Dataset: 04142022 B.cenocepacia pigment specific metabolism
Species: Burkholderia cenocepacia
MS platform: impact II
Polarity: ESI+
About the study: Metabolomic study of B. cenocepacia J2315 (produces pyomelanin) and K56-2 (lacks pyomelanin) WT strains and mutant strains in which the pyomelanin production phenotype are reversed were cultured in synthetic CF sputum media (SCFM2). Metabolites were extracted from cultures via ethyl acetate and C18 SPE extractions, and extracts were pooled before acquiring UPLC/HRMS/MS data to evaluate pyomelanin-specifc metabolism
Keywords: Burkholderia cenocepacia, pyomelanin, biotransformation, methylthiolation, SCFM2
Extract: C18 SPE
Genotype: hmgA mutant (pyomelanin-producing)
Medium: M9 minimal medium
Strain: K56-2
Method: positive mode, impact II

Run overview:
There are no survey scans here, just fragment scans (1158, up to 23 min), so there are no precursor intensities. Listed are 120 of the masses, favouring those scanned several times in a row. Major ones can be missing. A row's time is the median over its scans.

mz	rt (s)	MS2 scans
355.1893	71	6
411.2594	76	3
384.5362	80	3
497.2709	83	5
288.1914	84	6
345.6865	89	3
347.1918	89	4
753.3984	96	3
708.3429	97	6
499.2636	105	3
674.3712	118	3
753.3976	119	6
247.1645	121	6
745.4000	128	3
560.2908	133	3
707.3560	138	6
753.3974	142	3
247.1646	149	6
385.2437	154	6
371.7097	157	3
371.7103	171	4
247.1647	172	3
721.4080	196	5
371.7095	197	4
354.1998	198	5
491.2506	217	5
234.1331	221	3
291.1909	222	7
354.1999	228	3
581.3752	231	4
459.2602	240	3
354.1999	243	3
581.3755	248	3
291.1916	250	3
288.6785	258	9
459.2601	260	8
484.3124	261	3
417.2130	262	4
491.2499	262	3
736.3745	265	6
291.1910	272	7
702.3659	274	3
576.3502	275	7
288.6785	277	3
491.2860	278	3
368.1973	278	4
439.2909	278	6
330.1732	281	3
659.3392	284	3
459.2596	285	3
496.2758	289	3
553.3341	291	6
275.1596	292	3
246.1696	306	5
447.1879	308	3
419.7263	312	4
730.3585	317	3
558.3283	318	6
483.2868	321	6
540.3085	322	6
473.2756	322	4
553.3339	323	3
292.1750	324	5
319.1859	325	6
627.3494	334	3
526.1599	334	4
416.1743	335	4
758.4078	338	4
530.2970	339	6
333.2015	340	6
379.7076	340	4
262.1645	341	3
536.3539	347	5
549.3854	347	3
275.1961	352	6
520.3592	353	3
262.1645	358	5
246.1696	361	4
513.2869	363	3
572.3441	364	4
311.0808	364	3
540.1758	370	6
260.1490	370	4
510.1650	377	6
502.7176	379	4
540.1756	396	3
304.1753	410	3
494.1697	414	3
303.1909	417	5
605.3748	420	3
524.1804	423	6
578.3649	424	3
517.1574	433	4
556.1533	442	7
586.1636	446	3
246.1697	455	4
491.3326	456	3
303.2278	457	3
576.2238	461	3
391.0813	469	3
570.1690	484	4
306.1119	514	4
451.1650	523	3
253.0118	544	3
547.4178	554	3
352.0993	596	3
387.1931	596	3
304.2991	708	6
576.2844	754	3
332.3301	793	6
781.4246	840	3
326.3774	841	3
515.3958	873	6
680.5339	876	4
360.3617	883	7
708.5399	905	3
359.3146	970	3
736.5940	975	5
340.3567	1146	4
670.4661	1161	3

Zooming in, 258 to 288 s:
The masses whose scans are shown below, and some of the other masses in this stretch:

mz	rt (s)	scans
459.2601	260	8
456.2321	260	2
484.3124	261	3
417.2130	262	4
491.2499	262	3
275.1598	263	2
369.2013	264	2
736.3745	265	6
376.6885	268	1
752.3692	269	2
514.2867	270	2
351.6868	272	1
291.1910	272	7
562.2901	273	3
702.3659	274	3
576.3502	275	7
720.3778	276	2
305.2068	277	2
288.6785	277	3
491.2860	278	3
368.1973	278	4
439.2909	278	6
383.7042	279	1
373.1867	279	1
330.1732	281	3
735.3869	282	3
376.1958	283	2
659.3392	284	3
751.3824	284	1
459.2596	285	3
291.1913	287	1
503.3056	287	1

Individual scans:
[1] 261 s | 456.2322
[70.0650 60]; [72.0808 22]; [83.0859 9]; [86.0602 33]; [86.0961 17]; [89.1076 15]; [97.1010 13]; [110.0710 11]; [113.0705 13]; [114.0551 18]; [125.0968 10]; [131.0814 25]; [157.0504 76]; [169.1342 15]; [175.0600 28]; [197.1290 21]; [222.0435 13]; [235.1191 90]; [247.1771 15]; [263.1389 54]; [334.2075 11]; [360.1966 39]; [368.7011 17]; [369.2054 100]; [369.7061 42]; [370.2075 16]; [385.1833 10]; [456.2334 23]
By mass alone: 169.1342 C9H17N2O+, 131.0814 C5H11N2O2+, 125.0968 C8H13O+, 114.0551 C5H8NO2+, 113.0705 C5H9N2O+, 110.0710 C5H8N3+, 97.1010 C7H13+, 89.1076 C4H13N2+, 86.0961 C5H12N+, 86.0602 C4H8NO+, 83.0859 C6H11+, 72.0808 C4H10N+, 70.0650 C4H8N+. Often a marker: 86.0961 (leucine or isoleucine immonium), 70.0650 (proline immonium); isomers are possible. No formula scored well. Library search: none.

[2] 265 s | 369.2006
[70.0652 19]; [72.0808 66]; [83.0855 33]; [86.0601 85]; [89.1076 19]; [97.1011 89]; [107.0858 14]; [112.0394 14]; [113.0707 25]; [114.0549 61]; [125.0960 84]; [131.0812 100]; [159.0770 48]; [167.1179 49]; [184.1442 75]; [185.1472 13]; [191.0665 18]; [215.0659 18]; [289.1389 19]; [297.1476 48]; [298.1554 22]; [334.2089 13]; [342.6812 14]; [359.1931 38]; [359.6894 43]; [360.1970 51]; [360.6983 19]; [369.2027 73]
By mass alone: 131.0812 C5H11N2O2+, 114.0549 C5H8NO2+, 113.0707 C5H9N2O+, 112.0394 C5H6NO2+, 107.0858 C8H11+, 97.1011 C7H13+, 89.1076 C4H13N2+, 86.0601 C4H8NO+, 83.0855 C6H11+, 72.0808 C4H10N+, 70.0652 C4H8N+. Often a marker: 70.0652 (proline immonium); isomers are possible. No formula scored well. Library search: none.

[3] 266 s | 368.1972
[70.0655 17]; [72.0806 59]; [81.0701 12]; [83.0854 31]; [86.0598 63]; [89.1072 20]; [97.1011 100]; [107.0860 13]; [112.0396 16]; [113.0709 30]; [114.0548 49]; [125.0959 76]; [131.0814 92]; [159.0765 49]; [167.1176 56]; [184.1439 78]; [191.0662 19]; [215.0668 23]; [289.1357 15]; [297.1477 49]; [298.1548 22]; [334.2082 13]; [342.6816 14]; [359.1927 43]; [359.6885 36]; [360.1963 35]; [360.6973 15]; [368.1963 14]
Losses from the precursor: H2S to 334.2082. By mass alone: 131.0814 C5H11N2O2+, 114.0548 C5H8NO2+, 113.0709 C5H9N2O+, 112.0396 C5H6NO2+, 107.0860 C8H11+, 97.1011 C7H13+, 89.1072 C4H13N2+, 86.0598 C4H8NO+, 83.0854 C6H11+, 81.0701 C6H9+, 72.0806 C4H10N+, 70.0655 C4H8N+. Often a marker: 70.0655 (proline immonium); isomers are possible. Tentative formulas, best first: C21H26N3O3+, score 0.10. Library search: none.

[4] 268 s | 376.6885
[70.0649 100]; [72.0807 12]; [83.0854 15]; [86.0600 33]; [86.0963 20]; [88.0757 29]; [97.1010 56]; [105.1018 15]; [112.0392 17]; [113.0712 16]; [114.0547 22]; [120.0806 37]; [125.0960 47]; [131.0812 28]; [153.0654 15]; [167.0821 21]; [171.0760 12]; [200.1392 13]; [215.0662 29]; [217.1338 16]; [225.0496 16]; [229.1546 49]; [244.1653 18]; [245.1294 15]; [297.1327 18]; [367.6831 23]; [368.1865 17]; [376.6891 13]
By mass alone: 171.0760 C7H11N2O3+, 131.0812 C5H11N2O2+, 120.0806 C8H10N+, 114.0547 C5H8NO2+, 113.0712 C5H9N2O+, 112.0392 C5H6NO2+, 105.1018 C4H13N2O+, 97.1010 C7H13+, 88.0757 C4H10NO+, 86.0963 C5H12N+, 86.0600 C4H8NO+, 83.0854 C6H11+, 72.0807 C4H10N+, 70.0649 C4H8N+. Often a marker: 120.0806 (phenylalanine immonium), 86.0963 (leucine or isoleucine immonium), 70.0649 (proline immonium); isomers are possible. No formula scored well. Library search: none.

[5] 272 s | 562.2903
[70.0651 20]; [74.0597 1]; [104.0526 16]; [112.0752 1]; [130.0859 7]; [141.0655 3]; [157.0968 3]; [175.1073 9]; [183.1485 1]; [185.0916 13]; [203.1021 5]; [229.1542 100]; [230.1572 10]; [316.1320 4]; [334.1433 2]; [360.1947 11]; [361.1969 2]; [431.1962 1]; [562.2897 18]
Likely formula C24H43N5O8S ([M+H]+, ion C24H44N5O8S+).
Fragment ions:
562.2897: C24H44N5O8S+ (precursor)
360.1947: C16H30N3O4S+
316.1320: C13H22N3O4S+
229.1542: C11H21N2O3+
203.1021: C8H15N2O4+
185.0916: C8H13N2O3+
175.1073: C7H15N2O3+
130.0859: C6H12NO2+
104.0526: C4H10NS+
70.0651: C4H8N+
Possible structures for C24H43N5O8S [M+H]+ (probability):
0.07 CSCCC(NC(=O)C(NC(=O)C(N)C(C)O)C(C)O)C(=O)N1CCCC1C(=O)NC(CC(C)C)C(=O)O (in silico)
0.05 CCC(C)C(NC(=O)C1CCCN1C(=O)C(CCSC)NC(=O)C(NC(=O)C(N)C(C)O)C(C)O)C(=O)O (in silico)
0.88 none of these

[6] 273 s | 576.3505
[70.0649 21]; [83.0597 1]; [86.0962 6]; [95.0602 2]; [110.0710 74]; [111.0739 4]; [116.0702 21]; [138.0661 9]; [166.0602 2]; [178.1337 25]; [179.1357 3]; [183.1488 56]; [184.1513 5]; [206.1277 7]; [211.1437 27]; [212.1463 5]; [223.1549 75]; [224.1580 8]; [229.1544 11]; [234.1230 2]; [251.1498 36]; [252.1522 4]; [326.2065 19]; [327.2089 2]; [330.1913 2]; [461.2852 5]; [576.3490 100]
Likely formula C28H45N7O6 ([M+H]+, ion C28H46N7O6+). Class: Polypeptides.
Fragment ions:
576.3490: C28H46N7O6+ (precursor)
461.2852: C23H37N6O4+
326.2065: C16H28N3O4+
229.1544: C11H21N2O3+
211.1437: C11H19N2O2+
206.1277: C11H16N3O+
183.1488: C10H19N2O+
178.1337: C10H16N3+
138.0661: C6H8N3O+
116.0702: C5H10NO2+
110.0710: C5H8N3+
86.0962: C5H12N+
70.0649: C4H8N+

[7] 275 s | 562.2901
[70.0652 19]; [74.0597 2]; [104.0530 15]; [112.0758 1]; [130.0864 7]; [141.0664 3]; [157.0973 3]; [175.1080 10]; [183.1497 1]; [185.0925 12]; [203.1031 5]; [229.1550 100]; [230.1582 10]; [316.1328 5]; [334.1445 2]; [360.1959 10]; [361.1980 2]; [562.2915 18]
Likely formula C24H43N5O8S ([M+H]+, ion C24H44N5O8S+).
Fragment ions:
562.2915: C24H44N5O8S+ (precursor)
360.1959: C16H30N3O4S+
316.1328: C13H22N3O4S+
229.1550: C11H21N2O3+
203.1031: C8H15N2O4+
185.0925: C8H13N2O3+
175.1080: C7H15N2O3+
130.0864: C6H12NO2+
104.0530: C4H10NS+
70.0652: C4H8N+
Possible structures for C24H43N5O8S [M+H]+ (probability):
0.07 CSCCC(NC(=O)C(NC(=O)C(N)C(C)O)C(C)O)C(=O)N1CCCC1C(=O)NC(CC(C)C)C(=O)O (in silico)
0.05 CCC(C)C(NC(=O)C1CCCN1C(=O)C(CCSC)NC(=O)C(NC(=O)C(N)C(C)O)C(C)O)C(=O)O (in silico)
0.88 none of these

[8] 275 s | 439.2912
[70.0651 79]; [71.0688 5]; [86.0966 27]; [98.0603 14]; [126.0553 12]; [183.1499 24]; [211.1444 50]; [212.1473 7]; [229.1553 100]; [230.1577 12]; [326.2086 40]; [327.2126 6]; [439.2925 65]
Likely formula C22H38N4O5 ([M+H]+, ion C22H39N4O5+). Class: Polypeptides.
Fragment ions:
439.2925: C22H39N4O5+ (precursor)
229.1553: C11H21N2O3+
211.1444: C11H19N2O2+
183.1499: C10H19N2O+
126.0553: C6H8NO2+
98.0603: C5H8NO+
86.0966: C5H12N+
70.0651: C4H8N+
Possible structures for C22H38N4O5 [M+H]+ (probability):
0.04 CC(C)CC(N)C(=O)N1CCCC1C(=O)N1CCCC1C(=O)NC(CC(C)C)C(=O)O
0.04 CCC(C)C(NC(=O)C1CCCN1C(=O)C1CCCN1C(=O)C(N)CC(C)C)C(=O)O (in silico)
0.03 CCC(C)C(N)C(=O)N1CCCC1C(=O)N1CCCC1C(=O)NC(C(=O)O)C(C)CC (in silico)
0.03 CCC(C)C(N)C(=O)N1CCCC1C(=O)N1CCCC1C(=O)NC(CC(C)C)C(=O)O (in silico)
0.86 none of these

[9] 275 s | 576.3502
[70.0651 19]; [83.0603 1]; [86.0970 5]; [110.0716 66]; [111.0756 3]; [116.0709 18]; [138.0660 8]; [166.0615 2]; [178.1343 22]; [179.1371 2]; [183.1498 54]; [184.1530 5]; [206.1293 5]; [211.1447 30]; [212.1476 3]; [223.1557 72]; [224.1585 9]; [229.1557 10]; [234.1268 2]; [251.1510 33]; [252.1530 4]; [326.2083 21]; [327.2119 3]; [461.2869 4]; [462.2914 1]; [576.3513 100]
Likely formula C28H45N7O6 ([M+H]+, ion C28H46N7O6+). Class: Polypeptides.
Fragment ions:
576.3513: C28H46N7O6+ (precursor)
251.1510: C12H19N4O2+
229.1557: C11H21N2O3+
223.1557: C11H19N4O+
211.1447: C11H19N2O2+
206.1293: C11H16N3O+
183.1498: C10H19N2O+
178.1343: C10H16N3+
138.0660: C6H8N3O+
116.0709: C5H10NO2+
110.0716: C5H8N3+
86.0970: C5H12N+
70.0651: C4H8N+

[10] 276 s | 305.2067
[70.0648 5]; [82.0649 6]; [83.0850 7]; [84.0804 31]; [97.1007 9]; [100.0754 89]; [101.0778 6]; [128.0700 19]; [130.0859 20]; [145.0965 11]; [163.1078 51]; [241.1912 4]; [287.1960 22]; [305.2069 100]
Likely formula C14H28N2O5 ([M+H]+, ion C14H29N2O5+). Class: Carboxylic acids and derivatives.
Fragment ions:
305.2069: C14H29N2O5+ (precursor)
287.1960: C14H27N2O4+ (loss of H2O)
241.1912: C13H25N2O2+ (loss of CH2O2 + H2O)
163.1078: C6H15N2O3+
145.0965: C6H13N2O2+
130.0859: C6H12NO2+
128.0700: C6H10NO2+
100.0754: C5H10NO+
97.1007: C7H13+
84.0804: C5H10N+
83.0850: C6H11+
82.0649: C5H8N+
70.0648: C4H8N+

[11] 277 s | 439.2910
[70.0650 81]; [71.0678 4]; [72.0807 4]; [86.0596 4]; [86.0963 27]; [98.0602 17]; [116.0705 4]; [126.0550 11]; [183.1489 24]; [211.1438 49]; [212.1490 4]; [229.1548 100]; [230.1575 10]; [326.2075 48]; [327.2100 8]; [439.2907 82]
Likely formula C22H38N4O5 ([M+H]+, ion C22H39N4O5+). Class: Polypeptides.
Fragment ions:
439.2907: C22H39N4O5+ (precursor)
326.2075: C16H28N3O4+
229.1548: C11H21N2O3+
211.1438: C11H19N2O2+
183.1489: C10H19N2O+
126.0550: C6H8NO2+
98.0602: C5H8NO+
86.0963: C5H12N+
70.0650: C4H8N+
Possible structures for C22H38N4O5 [M+H]+ (probability):
0.04 CC(C)CC(N)C(=O)N1CCCC1C(=O)N1CCCC1C(=O)NC(CC(C)C)C(=O)O
0.04 CCC(C)C(NC(=O)C1CCCN1C(=O)C1CCCN1C(=O)C(N)CC(C)C)C(=O)O (in silico)
0.03 CCC(C)C(N)C(=O)N1CCCC1C(=O)N1CCCC1C(=O)NC(C(=O)O)C(C)CC (in silico)
0.03 CCC(C)C(N)C(=O)N1CCCC1C(=O)N1CCCC1C(=O)NC(CC(C)C)C(=O)O (in silico)
0.86 none of these

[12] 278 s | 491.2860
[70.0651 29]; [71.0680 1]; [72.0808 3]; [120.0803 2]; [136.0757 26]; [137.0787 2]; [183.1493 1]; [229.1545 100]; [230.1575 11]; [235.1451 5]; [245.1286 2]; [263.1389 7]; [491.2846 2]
Composition C25H39N4O6+; not identified further. Class: Carboxylic acids and derivatives.
Fragment ions:
491.2846: C25H39N4O6+ (precursor)
263.1389: C14H19N2O3+
235.1451: C13H19N2O2+
229.1545: C11H21N2O3+
136.0757: C8H10NO+
70.0651: C4H8N+

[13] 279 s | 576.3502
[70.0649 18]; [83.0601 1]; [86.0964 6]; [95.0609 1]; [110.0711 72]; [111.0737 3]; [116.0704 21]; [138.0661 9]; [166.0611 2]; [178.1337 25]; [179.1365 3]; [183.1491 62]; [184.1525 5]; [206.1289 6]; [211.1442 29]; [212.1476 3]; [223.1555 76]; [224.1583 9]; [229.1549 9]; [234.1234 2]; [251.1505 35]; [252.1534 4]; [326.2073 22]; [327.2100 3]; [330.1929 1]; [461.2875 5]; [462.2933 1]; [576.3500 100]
Likely formula C28H45N7O6 ([M+H]+, ion C28H46N7O6+). Class: Polypeptides.
Fragment ions:
576.3500: C28H46N7O6+ (precursor)
251.1505: C12H19N4O2+
229.1549: C11H21N2O3+
223.1555: C11H19N4O+
211.1442: C11H19N2O2+
206.1289: C11H16N3O+
183.1491: C10H19N2O+
178.1337: C10H16N3+
138.0661: C6H8N3O+
116.0704: C5H10NO2+
110.0711: C5H8N3+
86.0964: C5H12N+
70.0649: C4H8N+

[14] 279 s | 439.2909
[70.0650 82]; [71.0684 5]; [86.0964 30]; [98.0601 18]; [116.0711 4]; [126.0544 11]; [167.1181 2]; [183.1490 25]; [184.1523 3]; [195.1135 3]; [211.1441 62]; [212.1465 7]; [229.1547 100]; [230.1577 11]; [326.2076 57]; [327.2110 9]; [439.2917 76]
Likely formula C22H38N4O5 ([M+H]+, ion C22H39N4O5+). Class: Polypeptides.
Fragment ions:
439.2917: C22H39N4O5+ (precursor)
326.2076: C16H28N3O4+
229.1547: C11H21N2O3+
211.1441: C11H19N2O2+
183.1490: C10H19N2O+
126.0544: C6H8NO2+
98.0601: C5H8NO+
86.0964: C5H12N+
70.0650: C4H8N+
Possible structures for C22H38N4O5 [M+H]+ (probability):
0.04 CC(C)CC(N)C(=O)N1CCCC1C(=O)N1CCCC1C(=O)NC(CC(C)C)C(=O)O
0.04 CCC(C)C(NC(=O)C1CCCN1C(=O)C1CCCN1C(=O)C(N)CC(C)C)C(=O)O (in silico)
0.03 CCC(C)C(N)C(=O)N1CCCC1C(=O)N1CCCC1C(=O)NC(C(=O)O)C(C)CC (in silico)
0.03 CCC(C)C(N)C(=O)N1CCCC1C(=O)N1CCCC1C(=O)NC(CC(C)C)C(=O)O (in silico)
0.86 none of these

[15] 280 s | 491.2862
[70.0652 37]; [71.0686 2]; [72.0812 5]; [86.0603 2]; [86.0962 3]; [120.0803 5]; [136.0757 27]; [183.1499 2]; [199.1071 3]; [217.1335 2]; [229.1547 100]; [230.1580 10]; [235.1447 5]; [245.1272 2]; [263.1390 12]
Composition C25H39N4O6+; not identified further. Class: Carboxylic acids and derivatives.
Fragment ions:
263.1390: C14H19N2O3+
235.1447: C13H19N2O2+
229.1547: C11H21N2O3+
136.0757: C8H10NO+
120.0803: C8H10N+
72.0812: C4H10N+
70.0652: C4H8N+

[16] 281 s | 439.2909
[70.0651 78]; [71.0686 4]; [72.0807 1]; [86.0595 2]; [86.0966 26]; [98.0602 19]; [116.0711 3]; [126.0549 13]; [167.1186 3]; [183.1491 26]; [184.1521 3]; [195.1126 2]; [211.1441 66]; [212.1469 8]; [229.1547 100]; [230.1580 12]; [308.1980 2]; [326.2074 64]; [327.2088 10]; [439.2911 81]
Likely formula C22H38N4O5 ([M+H]+, ion C22H39N4O5+). Class: Polypeptides.
Fragment ions:
439.2911: C22H39N4O5+ (precursor)
326.2074: C16H28N3O4+
229.1547: C11H21N2O3+
211.1441: C11H19N2O2+
183.1491: C10H19N2O+
126.0549: C6H8NO2+
98.0602: C5H8NO+
86.0966: C5H12N+
70.0651: C4H8N+
Possible structures for C22H38N4O5 [M+H]+ (probability):
0.04 CC(C)CC(N)C(=O)N1CCCC1C(=O)N1CCCC1C(=O)NC(CC(C)C)C(=O)O
0.04 CCC(C)C(NC(=O)C1CCCN1C(=O)C1CCCN1C(=O)C(N)CC(C)C)C(=O)O (in silico)
0.03 CCC(C)C(N)C(=O)N1CCCC1C(=O)N1CCCC1C(=O)NC(C(=O)O)C(C)CC (in silico)
0.03 CCC(C)C(N)C(=O)N1CCCC1C(=O)N1CCCC1C(=O)NC(CC(C)C)C(=O)O (in silico)
0.86 none of these

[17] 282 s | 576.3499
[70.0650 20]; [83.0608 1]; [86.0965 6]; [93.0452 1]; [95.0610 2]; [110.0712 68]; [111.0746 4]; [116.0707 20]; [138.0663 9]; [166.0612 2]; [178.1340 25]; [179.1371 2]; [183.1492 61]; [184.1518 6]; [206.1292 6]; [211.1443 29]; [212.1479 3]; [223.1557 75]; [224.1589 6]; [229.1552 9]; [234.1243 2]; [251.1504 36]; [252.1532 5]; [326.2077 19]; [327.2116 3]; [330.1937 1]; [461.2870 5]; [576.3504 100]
Likely formula C28H45N7O6 ([M+H]+, ion C28H46N7O6+). Class: Polypeptides.
Fragment ions:
576.3504: C28H46N7O6+ (precursor)
251.1504: C12H19N4O2+
229.1552: C11H21N2O3+
223.1557: C11H19N4O+
211.1443: C11H19N2O2+
206.1292: C11H16N3O+
183.1492: C10H19N2O+
178.1340: C10H16N3+
138.0663: C6H8N3O+
116.0707: C5H10NO2+
110.0712: C5H8N3+
86.0965: C5H12N+
70.0650: C4H8N+

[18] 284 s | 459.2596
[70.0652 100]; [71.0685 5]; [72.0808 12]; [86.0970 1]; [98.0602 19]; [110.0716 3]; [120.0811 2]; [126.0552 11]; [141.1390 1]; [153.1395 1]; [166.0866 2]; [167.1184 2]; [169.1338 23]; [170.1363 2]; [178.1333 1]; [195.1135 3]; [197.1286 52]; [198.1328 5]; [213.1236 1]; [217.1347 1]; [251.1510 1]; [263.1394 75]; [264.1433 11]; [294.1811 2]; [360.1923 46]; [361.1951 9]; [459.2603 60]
Likely formula C24H34N4O5 ([M+H]+, ion C24H35N4O5+). Class: Polypeptides.
Fragment ions:
459.2603: C24H35N4O5+ (precursor)
360.1923: C19H26N3O4+ (loss of C5H9NO)
263.1394: C14H19N2O3+
197.1286: C10H17N2O2+
169.1338: C9H17N2O+
126.0552: C6H8NO2+
98.0602: C5H8NO+
72.0808: C4H10N+
70.0652: C4H8N+
Possible structures for C24H34N4O5 [M+H]+ (probability):
0.22 CC(C)C(N)C(=O)N1CCCC1C(=O)N1CCCC1C(=O)NC(Cc1ccccc1)C(=O)O (in silico)
0.78 none of these

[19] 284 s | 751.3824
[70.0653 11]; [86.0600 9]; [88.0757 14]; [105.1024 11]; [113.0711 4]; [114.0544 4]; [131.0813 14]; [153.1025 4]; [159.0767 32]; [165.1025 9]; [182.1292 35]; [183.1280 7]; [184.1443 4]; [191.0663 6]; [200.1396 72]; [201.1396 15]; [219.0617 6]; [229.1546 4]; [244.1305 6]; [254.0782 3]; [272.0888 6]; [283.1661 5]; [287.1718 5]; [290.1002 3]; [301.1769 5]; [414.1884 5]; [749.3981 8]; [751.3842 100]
By mass alone: 153.1025 C8H13N2O+, 131.0813 C5H11N2O2+, 114.0544 C5H8NO2+, 113.0711 C5H9N2O+, 105.1024 C4H13N2O+, 88.0757 C4H10NO+, 86.0600 C4H8NO+, 70.0653 C4H8N+. Often a marker: 70.0653 (proline immonium); isomers are possible. No formula scored well. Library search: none.

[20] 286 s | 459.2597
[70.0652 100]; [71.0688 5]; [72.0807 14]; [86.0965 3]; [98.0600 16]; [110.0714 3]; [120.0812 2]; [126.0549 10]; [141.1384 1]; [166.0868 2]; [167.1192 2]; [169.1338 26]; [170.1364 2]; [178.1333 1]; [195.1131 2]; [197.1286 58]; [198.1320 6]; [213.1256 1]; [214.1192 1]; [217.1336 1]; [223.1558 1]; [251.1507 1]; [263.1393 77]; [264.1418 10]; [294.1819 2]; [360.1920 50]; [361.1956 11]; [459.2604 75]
Likely formula C24H34N4O5 ([M+H]+, ion C24H35N4O5+). Class: Polypeptides.
Fragment ions:
459.2604: C24H35N4O5+ (precursor)
360.1920: C19H26N3O4+ (loss of C5H9NO)
263.1393: C14H19N2O3+
197.1286: C10H17N2O2+
169.1338: C9H17N2O+
126.0549: C6H8NO2+
98.0600: C5H8NO+
72.0807: C4H10N+
70.0652: C4H8N+
Possible structures for C24H34N4O5 [M+H]+ (probability):
0.22 CC(C)C(N)C(=O)N1CCCC1C(=O)N1CCCC1C(=O)NC(Cc1ccccc1)C(=O)O (in silico)
0.78 none of these

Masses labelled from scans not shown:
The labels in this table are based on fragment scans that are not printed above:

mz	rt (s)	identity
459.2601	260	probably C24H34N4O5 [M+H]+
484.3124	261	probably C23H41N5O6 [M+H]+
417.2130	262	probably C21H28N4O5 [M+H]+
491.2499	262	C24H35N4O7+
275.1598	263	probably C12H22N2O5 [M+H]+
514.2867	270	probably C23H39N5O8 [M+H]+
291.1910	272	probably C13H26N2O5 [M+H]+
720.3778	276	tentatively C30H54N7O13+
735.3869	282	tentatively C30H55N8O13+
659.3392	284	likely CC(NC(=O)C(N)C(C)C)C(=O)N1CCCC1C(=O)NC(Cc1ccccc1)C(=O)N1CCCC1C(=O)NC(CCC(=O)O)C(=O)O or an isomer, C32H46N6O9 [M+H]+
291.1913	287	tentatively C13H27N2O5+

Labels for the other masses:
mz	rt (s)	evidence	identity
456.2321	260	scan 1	unknown
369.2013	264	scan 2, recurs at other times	unknown (perhaps background, or a peak's tail)
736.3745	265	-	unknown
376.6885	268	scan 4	unknown
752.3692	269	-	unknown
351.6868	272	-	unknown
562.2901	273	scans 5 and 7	probably C24H43N5O8S [M+H]+
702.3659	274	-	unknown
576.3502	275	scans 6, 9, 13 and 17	probably C28H45N7O6 [M+H]+
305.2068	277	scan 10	probably C14H28N2O5 [M+H]+
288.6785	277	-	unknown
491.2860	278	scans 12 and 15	C25H39N4O6+
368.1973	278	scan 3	unknown
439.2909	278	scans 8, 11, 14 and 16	probably C22H38N4O5 [M+H]+
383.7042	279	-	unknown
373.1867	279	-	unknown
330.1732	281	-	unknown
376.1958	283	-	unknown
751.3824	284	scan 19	unknown
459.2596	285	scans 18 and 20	probably C24H34N4O5 [M+H]+
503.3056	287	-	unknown